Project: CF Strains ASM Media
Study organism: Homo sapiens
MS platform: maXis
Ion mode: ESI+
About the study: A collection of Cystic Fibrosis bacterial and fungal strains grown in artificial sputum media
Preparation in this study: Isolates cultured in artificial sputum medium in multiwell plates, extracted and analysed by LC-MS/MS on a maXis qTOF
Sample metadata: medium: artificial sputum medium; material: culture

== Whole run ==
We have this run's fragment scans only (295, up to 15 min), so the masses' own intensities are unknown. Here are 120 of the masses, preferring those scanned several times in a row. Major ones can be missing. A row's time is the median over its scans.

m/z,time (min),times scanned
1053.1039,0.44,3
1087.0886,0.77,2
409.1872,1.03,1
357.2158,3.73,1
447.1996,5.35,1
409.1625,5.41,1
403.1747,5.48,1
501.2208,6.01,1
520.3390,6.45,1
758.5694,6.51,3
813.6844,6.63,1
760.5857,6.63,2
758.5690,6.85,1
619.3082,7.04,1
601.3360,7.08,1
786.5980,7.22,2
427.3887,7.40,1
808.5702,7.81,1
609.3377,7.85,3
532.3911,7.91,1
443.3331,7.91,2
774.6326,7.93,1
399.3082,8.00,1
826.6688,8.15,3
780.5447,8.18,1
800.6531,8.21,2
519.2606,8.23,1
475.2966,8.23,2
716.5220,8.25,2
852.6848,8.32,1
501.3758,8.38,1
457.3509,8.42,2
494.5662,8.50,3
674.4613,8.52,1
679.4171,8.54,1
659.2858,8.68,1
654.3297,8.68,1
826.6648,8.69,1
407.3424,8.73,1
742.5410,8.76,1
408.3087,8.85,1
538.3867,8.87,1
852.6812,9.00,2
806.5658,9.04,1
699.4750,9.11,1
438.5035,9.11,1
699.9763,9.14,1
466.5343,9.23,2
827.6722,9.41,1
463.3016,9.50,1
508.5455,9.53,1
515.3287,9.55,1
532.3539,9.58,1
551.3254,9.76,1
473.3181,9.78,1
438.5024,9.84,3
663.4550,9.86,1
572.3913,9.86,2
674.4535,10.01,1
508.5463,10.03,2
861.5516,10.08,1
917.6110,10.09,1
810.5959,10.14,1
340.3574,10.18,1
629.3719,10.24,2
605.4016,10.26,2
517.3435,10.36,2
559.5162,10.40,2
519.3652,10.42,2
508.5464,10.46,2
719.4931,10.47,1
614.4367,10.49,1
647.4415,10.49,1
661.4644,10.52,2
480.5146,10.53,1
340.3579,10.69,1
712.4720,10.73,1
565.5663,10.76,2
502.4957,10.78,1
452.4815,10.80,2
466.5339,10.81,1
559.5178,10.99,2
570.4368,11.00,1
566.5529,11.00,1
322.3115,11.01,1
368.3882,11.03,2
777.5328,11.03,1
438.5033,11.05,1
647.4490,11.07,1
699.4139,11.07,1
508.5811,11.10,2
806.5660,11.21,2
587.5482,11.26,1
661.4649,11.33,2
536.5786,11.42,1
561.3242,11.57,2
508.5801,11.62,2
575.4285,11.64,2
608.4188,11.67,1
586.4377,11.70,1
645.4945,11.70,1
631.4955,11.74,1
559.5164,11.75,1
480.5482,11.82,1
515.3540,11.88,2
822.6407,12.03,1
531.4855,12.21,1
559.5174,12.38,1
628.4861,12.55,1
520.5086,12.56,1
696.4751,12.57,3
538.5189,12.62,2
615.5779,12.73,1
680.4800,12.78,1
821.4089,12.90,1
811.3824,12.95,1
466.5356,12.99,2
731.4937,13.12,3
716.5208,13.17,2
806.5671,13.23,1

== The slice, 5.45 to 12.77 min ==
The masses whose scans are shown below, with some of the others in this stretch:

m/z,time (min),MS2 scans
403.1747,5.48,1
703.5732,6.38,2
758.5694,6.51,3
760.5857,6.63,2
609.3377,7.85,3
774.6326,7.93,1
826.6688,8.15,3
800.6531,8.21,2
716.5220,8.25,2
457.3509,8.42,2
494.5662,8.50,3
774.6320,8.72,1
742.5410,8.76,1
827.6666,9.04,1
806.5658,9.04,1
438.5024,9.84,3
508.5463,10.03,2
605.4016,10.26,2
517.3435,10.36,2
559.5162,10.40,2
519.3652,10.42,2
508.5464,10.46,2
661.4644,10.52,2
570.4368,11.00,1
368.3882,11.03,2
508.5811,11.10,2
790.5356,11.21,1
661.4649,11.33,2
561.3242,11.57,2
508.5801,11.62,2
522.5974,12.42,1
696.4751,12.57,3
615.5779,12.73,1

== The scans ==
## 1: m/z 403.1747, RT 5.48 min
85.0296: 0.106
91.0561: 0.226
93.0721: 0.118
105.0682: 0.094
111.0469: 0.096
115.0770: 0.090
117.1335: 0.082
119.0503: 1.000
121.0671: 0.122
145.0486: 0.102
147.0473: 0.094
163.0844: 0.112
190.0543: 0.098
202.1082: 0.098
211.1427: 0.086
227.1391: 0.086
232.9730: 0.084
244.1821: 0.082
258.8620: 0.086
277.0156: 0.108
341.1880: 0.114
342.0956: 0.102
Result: Best ion formula, uncertain: C22H27O7+. This scan alone may not settle the call. Estimated probability 0.90.
Peaks:
- 85.0296 = C4H5O2+
- 119.0503 = C8H7O+
- 145.0486 = C6H9O4+

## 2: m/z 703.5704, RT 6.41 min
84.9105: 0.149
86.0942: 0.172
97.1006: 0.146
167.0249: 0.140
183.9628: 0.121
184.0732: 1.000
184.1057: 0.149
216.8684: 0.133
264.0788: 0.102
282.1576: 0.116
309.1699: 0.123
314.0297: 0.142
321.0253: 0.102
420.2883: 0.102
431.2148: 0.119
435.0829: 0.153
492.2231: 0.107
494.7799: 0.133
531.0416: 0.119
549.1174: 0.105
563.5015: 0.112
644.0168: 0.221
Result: Tentatively the lipid SM 34:1;O2 (C39H79N2O6P, [M+H]+).

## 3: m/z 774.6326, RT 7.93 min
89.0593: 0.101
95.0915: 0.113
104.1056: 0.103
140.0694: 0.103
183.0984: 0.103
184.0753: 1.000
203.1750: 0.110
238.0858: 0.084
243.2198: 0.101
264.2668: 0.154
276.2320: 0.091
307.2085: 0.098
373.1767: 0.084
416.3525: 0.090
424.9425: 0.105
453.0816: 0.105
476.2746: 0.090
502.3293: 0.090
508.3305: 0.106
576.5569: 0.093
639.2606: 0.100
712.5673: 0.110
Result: Best ion formula, uncertain: C44H89NO7P+. This scan alone may not settle the call. Estimated probability 0.66.
Peaks:
- 140.0694 = C7H10NO2+
- 184.0753 = C12H10NO+
- 264.2668 = C18H34N+
- 276.2320 = C18H30NO+
- 416.3525 = C27H46NO2+
- 712.5673 = C41H79NO6P+

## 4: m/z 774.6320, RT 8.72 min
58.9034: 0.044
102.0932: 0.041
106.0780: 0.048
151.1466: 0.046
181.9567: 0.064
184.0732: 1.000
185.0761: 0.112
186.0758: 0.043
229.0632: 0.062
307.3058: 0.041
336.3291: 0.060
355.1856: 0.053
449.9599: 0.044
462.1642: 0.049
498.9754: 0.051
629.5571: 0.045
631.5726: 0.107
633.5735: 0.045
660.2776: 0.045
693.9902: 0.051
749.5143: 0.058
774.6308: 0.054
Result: Likely the lipid PC O-36:1 (C44H88NO7P, [M+H]+). Estimated probability 0.74.
Peaks:
- 184.0732 = C5H15NO4P+
- 336.3291 = C22H42NO+
- 355.1856 = C15H32O7P+
- 774.6308 = precursor

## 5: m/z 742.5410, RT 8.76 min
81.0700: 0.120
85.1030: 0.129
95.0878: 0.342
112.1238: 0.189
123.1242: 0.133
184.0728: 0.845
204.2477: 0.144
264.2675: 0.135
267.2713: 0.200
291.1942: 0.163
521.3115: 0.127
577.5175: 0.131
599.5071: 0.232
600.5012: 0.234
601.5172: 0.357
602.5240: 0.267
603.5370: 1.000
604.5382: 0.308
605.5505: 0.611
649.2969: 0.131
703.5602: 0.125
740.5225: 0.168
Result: Best ion formula, uncertain: C41H77NO8P+. Estimated probability 0.74. Likely class: Glycerophospholipids.
Peaks:
- 81.0700 = C6H9+
- 184.0728 = C5H15NO4P+
- 264.2675 = C18H34N+
- 291.1942 = C18H27O3+
- 577.5175 = C37H69O4+
- 599.5071 = C39H67O4+
- 600.5012 = C38H66NO4+
- 601.5172 = C39H69O4+
- 602.5240 = C35H73NO4P+
- 603.5370 = C39H71O4+
- 605.5505 = C39H73O4+

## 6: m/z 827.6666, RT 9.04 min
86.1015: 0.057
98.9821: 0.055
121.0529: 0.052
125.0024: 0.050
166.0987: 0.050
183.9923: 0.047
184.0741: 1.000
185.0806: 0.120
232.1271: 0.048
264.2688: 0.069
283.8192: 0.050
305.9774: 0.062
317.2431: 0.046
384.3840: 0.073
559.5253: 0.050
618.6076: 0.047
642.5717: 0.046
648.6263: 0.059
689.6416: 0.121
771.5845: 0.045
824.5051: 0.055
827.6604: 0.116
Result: Best ion formula, uncertain: C47H92N2O7P+. Estimated probability 0.74.
Peaks:
- 184.0741 = C5H15NO4P+
- 185.0806 = C9H13O4+
- 264.2688 = C18H34N+
- 317.2431 = C16H33N2O4+
- 384.3840 = C24H50NO2+
- 827.6604 = precursor

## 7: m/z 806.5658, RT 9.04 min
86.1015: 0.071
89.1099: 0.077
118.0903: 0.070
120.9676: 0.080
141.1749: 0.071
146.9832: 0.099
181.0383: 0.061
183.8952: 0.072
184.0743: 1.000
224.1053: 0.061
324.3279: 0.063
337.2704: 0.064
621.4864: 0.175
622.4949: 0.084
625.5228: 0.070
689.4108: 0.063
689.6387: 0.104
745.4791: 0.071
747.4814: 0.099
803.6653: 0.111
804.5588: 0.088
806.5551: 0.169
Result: Likely the lipid PC 38:6 (C46H80NO8P, [M+H]+). Estimated probability 0.74.
Peaks:
- 120.9676 = C2H2O4P+
- 146.9832 = C4H4O4P+
- 324.3279 = C21H42NO+
- 625.5228 = C41H69O4+

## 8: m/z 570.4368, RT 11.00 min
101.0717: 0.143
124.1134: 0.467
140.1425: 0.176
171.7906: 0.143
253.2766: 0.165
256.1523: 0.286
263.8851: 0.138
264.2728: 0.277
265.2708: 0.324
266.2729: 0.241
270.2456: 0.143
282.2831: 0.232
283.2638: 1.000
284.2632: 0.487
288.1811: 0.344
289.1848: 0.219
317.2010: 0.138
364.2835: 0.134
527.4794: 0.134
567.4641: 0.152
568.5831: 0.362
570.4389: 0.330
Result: Best ion formula, uncertain: C32H60NO7+.

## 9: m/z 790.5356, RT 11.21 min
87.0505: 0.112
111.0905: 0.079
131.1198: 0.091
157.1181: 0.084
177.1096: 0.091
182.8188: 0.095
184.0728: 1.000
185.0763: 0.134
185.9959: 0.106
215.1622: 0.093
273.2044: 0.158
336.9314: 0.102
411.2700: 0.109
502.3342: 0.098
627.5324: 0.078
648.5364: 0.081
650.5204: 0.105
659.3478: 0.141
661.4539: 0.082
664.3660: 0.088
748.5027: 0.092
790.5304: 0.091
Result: Best ion formula, uncertain: C45H77NO8P+. Estimated probability 0.74.
Peaks:
- 184.0728 = C5H15NO4P+
- 185.9959 = C6H5NO4P+
- 273.2044 = C15H29O4+
- 411.2700 = C30H35O+
- 627.5324 = C41H71O4+
- 790.5304 = precursor

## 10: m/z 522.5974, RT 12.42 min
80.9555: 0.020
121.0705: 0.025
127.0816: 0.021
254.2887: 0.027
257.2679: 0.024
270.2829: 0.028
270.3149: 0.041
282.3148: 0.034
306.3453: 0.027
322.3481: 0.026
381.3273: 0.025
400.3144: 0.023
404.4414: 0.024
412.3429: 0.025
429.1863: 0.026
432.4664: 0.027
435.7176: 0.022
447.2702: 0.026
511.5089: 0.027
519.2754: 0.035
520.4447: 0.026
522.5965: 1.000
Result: Best ion formula, uncertain: C36H76N+.

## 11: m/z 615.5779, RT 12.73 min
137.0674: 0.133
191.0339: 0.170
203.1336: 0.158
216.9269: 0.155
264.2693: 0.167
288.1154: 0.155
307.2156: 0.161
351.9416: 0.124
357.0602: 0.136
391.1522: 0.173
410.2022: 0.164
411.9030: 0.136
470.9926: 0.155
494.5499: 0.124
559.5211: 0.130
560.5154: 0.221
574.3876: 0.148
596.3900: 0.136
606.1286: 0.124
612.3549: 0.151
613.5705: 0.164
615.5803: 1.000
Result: Best ion formula, uncertain: C38H76N2NaO2+. This ion alone may not settle the call. Some main peaks are unassigned, so the spectrum may be mixed.

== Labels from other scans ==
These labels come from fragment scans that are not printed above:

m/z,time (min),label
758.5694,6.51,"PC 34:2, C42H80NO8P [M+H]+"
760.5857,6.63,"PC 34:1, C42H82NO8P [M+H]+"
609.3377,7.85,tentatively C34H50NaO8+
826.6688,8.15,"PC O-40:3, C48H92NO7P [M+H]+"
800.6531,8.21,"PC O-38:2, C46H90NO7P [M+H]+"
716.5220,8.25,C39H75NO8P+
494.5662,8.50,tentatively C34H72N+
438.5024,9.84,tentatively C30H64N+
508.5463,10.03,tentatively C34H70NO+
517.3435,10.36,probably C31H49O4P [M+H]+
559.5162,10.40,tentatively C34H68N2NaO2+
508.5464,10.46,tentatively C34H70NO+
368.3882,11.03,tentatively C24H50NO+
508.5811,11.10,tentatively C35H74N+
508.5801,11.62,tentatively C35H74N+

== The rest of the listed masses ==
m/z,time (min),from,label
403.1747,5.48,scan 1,tentatively C22H27O7+
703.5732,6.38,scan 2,"tentatively SM 34:1;O2, C39H79N2O6P [M+H]+"
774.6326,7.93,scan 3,tentatively C44H89NO7P+
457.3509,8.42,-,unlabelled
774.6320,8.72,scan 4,"likely PC O-36:1, C44H88NO7P [M+H]+"
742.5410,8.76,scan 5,tentatively C41H77NO8P+
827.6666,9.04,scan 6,tentatively C47H92N2O7P+
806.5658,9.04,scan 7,"likely PC 38:6, C46H80NO8P [M+H]+"
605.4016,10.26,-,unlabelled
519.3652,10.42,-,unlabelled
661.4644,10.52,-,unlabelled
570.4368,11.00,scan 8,tentatively C32H60NO7+
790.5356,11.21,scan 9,tentatively C45H77NO8P+
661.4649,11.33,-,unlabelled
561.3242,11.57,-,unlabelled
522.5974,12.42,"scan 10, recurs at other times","tentatively C36H76N+ (perhaps background, or a peak's tail)"
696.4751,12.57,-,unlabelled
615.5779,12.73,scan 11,tentatively C38H76N2NaO2+ (the spectrum may be mixed)